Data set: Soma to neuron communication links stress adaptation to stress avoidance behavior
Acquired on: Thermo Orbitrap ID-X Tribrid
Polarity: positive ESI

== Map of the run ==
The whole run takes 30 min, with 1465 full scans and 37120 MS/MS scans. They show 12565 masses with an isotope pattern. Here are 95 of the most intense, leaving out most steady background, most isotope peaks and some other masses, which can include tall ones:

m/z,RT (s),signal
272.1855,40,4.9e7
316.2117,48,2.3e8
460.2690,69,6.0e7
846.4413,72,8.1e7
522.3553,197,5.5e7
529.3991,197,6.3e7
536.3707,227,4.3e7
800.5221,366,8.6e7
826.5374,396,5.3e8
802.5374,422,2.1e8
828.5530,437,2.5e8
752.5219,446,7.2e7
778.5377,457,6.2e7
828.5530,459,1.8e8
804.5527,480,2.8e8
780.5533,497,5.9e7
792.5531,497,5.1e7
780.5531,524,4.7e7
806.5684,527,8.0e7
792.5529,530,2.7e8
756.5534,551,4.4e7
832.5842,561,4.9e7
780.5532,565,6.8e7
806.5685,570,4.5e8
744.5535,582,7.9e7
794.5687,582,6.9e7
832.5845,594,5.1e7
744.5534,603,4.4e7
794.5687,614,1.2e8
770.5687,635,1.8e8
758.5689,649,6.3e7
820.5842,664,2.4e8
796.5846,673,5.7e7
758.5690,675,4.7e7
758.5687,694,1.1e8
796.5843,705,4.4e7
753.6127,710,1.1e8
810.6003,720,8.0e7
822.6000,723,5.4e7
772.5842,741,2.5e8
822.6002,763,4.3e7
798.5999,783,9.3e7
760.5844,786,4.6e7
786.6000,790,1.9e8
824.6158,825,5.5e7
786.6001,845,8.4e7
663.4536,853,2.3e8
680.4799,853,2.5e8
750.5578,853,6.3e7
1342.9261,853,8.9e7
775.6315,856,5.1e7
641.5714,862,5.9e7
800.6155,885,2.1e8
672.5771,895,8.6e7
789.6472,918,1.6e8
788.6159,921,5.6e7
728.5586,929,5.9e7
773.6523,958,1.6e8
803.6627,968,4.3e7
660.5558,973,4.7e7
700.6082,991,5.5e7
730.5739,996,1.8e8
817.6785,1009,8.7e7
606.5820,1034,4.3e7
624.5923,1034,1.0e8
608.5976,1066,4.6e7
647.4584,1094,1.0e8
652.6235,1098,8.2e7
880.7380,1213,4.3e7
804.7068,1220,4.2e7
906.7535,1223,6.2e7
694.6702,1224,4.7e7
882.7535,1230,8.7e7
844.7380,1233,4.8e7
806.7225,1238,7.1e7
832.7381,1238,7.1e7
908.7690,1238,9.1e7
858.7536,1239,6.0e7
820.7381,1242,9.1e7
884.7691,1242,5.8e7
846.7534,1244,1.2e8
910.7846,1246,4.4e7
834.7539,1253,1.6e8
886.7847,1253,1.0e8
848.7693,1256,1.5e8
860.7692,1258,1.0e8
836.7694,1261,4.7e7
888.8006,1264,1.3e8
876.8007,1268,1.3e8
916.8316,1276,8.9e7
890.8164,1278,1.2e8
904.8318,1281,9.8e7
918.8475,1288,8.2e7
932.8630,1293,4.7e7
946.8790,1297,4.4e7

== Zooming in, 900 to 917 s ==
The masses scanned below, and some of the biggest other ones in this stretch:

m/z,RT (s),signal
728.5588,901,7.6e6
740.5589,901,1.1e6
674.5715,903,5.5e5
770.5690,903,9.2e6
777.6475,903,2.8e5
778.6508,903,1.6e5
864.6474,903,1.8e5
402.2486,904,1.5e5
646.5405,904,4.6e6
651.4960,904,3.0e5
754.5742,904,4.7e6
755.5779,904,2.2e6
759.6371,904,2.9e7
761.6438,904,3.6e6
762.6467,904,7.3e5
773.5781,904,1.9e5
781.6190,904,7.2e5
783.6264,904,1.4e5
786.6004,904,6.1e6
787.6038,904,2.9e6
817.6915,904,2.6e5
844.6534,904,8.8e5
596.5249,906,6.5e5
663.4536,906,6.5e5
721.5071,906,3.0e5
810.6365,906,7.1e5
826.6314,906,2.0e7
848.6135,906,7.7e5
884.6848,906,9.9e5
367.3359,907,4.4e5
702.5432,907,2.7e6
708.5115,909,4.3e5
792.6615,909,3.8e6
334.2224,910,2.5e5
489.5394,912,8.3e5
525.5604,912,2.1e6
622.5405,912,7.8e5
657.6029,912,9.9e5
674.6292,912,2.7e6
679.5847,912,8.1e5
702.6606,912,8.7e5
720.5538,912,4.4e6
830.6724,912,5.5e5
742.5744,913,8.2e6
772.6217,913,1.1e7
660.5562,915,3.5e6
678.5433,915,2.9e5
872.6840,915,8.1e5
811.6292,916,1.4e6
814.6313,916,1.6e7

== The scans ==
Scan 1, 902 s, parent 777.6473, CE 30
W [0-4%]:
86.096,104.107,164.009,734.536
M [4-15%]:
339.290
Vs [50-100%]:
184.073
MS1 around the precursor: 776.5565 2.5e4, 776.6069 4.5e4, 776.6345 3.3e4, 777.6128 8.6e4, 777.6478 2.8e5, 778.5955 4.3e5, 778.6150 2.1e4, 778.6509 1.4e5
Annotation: A weak lead: SM 38:0;O3, C43H89N2O7P, [M+H]+.
Annotated peaks:
- 184.073 C5H15NO4P+

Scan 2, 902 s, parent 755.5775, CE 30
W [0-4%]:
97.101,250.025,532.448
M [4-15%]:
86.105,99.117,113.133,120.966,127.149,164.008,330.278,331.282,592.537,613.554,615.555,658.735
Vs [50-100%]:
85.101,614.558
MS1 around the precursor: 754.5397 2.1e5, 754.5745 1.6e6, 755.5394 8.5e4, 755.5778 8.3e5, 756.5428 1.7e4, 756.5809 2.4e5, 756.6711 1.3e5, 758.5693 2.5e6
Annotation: Composition C43H81NO7P+; not identified further. What was isolated is the M+1 isotope of that ion.

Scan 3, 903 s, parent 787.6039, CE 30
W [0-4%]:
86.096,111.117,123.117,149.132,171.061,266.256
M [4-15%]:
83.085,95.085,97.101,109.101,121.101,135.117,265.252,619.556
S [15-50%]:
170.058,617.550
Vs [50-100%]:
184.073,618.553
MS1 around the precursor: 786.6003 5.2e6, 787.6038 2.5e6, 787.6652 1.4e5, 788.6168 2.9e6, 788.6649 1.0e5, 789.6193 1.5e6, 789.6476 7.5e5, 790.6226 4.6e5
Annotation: Composition C44H85NO8P+; not identified further. Class: Glycerophospholipids. What was isolated is the M+1 isotope of that ion.

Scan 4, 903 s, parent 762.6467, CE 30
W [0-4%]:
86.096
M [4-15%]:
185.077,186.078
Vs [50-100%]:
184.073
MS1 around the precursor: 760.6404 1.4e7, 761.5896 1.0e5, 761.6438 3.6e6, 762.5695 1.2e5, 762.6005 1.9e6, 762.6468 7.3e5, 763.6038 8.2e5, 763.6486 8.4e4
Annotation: A weak lead: SM 37:1;O2, C42H85N2O6P, [M+NH4]+. This scan alone may not settle the call. The spectrum may be mixed.
Annotated peaks:
- 184.073 C5H15NO4P+

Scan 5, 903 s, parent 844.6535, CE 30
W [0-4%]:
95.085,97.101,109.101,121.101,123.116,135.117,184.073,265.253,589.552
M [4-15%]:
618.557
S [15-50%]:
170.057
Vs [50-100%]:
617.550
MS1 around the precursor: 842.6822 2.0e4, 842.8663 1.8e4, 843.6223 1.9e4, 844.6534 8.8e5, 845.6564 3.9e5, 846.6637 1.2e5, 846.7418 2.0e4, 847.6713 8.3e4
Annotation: Tentative composition C46H91N3O8P+. Another ion of the same compound would help confirm this.
Annotated peaks:
- 617.550 C40H73O4+
- 170.057 C4H13NO4P+

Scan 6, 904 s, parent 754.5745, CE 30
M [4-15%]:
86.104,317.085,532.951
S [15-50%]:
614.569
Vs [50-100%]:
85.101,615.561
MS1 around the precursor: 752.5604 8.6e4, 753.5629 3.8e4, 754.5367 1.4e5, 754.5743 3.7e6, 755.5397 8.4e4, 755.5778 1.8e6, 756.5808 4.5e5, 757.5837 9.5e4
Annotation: A weak lead: PE 38:2, C43H82NO8P, [M+H-H2O]+.
Annotated peaks:
- 85.101 C6H13+

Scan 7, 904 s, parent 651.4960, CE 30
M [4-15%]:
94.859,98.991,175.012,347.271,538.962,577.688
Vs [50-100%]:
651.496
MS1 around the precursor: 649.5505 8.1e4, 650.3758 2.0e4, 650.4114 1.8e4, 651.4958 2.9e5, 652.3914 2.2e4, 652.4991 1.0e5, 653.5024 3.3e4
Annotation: Composition C40H68NaO5+; not identified further. Another ion of the same compound would help confirm this.

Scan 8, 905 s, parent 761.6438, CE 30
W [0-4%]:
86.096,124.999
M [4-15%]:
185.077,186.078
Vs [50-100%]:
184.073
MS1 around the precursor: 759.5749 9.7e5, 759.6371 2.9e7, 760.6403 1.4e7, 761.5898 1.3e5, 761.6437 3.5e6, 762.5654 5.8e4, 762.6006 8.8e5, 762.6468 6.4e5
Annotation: [M+H]+ of SM 38:1;O2, C43H87N2O6P. What was isolated is the M+2 isotope of that ion.

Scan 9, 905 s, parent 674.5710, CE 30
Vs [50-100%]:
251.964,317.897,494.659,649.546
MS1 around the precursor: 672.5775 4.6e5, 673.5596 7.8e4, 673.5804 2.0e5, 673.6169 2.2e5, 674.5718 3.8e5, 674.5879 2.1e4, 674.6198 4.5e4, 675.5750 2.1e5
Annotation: Likely inorganic or metal-containing ion.

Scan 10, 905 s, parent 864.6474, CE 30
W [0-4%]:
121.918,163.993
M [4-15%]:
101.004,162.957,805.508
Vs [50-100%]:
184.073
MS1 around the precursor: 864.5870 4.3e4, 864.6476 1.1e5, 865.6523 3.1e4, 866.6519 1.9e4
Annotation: phosphatidylcholine; PC 42:5; C50H90NO8P; [M+H]+.
Annotated peaks:
- 184.073 C5H15NO4P+

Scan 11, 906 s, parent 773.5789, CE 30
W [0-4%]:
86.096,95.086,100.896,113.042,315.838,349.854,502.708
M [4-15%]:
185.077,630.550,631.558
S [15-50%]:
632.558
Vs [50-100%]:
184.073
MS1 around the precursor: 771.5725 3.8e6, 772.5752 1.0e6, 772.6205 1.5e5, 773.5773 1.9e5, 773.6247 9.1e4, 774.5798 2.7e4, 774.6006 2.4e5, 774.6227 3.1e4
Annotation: Tentative composition C42H82N2O8P+. Another ion of the same compound would help confirm this.
Annotated peaks:
- 632.558 C40H74NO4+
- 184.073 C5H15NO4P+

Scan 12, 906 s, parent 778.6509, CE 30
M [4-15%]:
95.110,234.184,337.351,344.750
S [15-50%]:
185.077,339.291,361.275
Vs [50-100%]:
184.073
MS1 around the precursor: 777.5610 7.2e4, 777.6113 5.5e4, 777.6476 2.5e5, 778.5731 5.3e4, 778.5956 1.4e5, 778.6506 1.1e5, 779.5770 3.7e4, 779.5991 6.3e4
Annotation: A weak lead: PC O-35:1, C43H86NO7P, [M+NH4]+. What was isolated is the M+1 isotope of that ion. The spectrum may be mixed.

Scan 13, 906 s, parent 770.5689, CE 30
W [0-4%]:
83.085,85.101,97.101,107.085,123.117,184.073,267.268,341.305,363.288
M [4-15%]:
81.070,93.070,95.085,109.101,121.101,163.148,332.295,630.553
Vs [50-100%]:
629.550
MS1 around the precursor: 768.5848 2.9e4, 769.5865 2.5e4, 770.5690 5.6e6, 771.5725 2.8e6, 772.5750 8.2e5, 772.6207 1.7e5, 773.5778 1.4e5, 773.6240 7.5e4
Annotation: Lipid: PE 38:3 (C43H80NO8P, [M+H]+).
Annotated peaks:
- 629.550 C41H73O4+
- 332.295 C22H38NO+
- 163.148 C12H19+
- 121.101 C9H13+
- 109.101 C8H13+
- 95.085 C7H11+
- 93.070 C7H9+
- 81.070 C6H9+

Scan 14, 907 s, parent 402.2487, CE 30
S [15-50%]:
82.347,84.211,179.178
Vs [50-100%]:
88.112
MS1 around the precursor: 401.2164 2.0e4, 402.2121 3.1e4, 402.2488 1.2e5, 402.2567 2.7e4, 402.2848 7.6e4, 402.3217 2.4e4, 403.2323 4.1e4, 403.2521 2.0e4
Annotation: Tentative composition C20H36NO7+. Another ion of the same compound would help confirm this. The spectrum may be mixed.

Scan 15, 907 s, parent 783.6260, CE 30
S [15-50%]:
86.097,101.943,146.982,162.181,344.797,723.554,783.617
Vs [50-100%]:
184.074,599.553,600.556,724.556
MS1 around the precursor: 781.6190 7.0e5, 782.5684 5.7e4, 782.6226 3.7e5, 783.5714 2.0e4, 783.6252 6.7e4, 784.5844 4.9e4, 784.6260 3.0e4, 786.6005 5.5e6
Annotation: Tentative composition C43H87N2NaO6P+. What was isolated is the M+2 isotope of that ion.

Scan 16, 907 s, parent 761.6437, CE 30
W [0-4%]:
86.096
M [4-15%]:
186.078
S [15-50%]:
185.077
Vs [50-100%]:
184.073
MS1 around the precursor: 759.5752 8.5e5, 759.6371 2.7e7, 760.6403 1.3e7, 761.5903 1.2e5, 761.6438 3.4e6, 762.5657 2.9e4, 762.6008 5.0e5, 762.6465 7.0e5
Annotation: [M+H]+ of SM 38:1;O2, C43H87N2O6P. What was isolated is the M+2 isotope of that ion.

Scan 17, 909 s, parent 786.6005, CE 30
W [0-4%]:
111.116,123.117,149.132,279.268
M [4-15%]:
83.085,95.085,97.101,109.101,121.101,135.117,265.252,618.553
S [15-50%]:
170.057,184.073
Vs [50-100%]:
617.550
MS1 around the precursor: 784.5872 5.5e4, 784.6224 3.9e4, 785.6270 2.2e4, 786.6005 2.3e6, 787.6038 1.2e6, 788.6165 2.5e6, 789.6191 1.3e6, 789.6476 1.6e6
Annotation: Composition C44H85NO8P+; not identified further. Class: Glycerophospholipids.
Annotated peaks:
- 617.550 C40H73O4+
- 265.252 C18H33O+
- 184.073 C5H15NO4P+
- 170.057 C4H13NO4P+
- 135.117 C10H15+
- 121.101 C9H13+
- 109.101 C8H13+
- 97.101 C7H13+
- 95.085 C7H11+
- 83.085 C6H11+

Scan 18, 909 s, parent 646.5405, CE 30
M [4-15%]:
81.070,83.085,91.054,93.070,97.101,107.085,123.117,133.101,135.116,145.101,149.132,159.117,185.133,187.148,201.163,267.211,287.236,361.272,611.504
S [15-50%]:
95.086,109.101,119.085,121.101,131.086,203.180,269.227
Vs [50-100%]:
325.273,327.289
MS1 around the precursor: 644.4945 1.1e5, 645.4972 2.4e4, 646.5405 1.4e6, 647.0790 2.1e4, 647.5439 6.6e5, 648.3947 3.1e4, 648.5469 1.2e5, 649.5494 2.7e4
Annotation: Lipid: DG 37:5 (C40H68O5, [M+NH4]+).
Annotated peaks:
- 361.272 C23H37O3+
- 327.289 C20H39O3+
- 325.273 C20H37O3+
- 287.236 C20H31O+
- 201.163 C15H21+
- 187.148 C14H19+
- 185.133 C14H17+
- 159.117 C12H15+
- 149.132 C11H17+
- 145.101 C11H13+
- 135.116 C10H15+
- 133.101 C10H13+
- 131.086 C10H11+
- 123.117 C9H15+
- 121.101 C9H13+
- 119.085 C9H11+
- 109.101 C8H13+
- 107.085 C8H11+
- 97.101 C7H13+
- 95.086 C7H11+
- 93.070 C7H9+
- 91.054 C7H7+
- 83.085 C6H11+
- 81.070 C6H9+

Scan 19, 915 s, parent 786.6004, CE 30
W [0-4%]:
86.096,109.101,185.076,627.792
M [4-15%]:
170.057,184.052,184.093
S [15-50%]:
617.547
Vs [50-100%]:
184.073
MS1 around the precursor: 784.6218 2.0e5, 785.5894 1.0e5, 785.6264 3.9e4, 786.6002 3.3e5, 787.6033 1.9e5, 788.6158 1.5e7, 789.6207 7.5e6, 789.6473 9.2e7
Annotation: PC 36:2, C44H84NO8P, [M+H]+; phosphatidylcholine by its class-specific fragments. Only the total of carbons and double bonds is known.
Annotated peaks:
- 184.073 C5H15NO4P+
- 170.057 C4H13NO4P+

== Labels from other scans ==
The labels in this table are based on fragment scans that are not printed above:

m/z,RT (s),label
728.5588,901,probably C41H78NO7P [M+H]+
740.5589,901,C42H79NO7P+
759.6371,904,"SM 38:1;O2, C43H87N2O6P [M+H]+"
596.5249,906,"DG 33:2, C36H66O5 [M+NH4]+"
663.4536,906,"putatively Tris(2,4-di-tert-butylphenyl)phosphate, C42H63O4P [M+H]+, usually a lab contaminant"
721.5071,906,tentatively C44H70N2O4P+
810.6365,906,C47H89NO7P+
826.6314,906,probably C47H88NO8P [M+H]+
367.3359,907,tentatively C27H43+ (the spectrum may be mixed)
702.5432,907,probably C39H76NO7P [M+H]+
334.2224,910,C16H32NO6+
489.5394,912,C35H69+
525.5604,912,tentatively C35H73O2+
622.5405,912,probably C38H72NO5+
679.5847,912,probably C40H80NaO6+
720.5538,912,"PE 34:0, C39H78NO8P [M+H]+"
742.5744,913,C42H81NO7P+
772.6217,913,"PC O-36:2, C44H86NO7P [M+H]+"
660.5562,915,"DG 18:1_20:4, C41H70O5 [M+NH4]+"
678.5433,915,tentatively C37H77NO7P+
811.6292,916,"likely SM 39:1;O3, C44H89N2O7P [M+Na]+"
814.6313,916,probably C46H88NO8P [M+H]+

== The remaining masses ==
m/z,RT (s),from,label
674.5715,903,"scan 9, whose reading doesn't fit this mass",unlabelled
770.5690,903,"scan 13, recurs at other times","PE 38:3, C43H80NO8P [M+H]+ (perhaps background, or a peak's tail)"
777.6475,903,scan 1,"tentatively SM 38:0;O3, C43H89N2O7P [M+H]+"
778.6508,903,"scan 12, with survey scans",probably an isotope peak of 777.6475
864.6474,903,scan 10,"PC 42:5, C50H90NO8P [M+H]+"
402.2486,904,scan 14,tentatively C20H36NO7+ (the spectrum may be mixed)
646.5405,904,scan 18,"DG 37:5, C40H68O5 [M+NH4]+"
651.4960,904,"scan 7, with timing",probably [M+Na]+ of the molecule that gives 646.5405 (DG 37:5)
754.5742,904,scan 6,"tentatively PE 38:2, C43H82NO8P [M+H-H2O]+"
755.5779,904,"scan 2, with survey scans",probably an isotope peak of 754.5742
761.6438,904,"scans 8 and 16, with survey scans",probably an isotope peak of 759.6371
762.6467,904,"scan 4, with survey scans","probably an isotope peak of 759.6371, and not the ion that its scan alone suggests"
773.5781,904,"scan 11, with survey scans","probably an isotope peak of 770.5690, and not the ion that its scan alone suggests"
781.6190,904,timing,probably [M+Na]+ of the molecule that gives 759.6371 (SM 38:1;O2)
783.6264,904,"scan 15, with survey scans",probably an isotope peak of 781.6190
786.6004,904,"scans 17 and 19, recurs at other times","PC 36:2, C44H84NO8P [M+H]+ (perhaps background, or a peak's tail)"
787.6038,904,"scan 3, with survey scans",probably an isotope peak of 786.6004
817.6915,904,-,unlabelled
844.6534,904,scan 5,tentatively C46H91N3O8P+
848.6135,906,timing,probably [M+Na]+ of the molecule that gives 826.6314 (C47H88NO8P)
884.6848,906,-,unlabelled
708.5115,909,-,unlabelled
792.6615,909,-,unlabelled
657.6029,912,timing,probably [M+H]+ of the molecule that gives 679.5847 (C40H80O6)
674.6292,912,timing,probably [M+NH4]+ of the molecule that gives 679.5847 (C40H80O6)
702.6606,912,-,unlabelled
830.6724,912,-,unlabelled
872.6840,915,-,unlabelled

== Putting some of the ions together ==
- At 904 s, 2 masses probably come from one molecule, DG 37:5 (C40H68O5): 646.5405 [M+NH4]+ and 651.4960 [M+Na]+.
- At 904 s, 2 masses probably come from one molecule, SM 38:1;O2 (C43H87N2O6P): 759.6371 [M+H]+ and 781.6190 [M+Na]+.
- At 906 s, 2 masses probably come from one molecule, C47H88NO8P: 826.6314 [M+H]+ and 848.6135 [M+Na]+.
- At 912 s, 3 masses probably come from one molecule, C40H80O6: 679.5847 [M+Na]+, 657.6029 [M+H]+ and 674.6292 [M+NH4]+.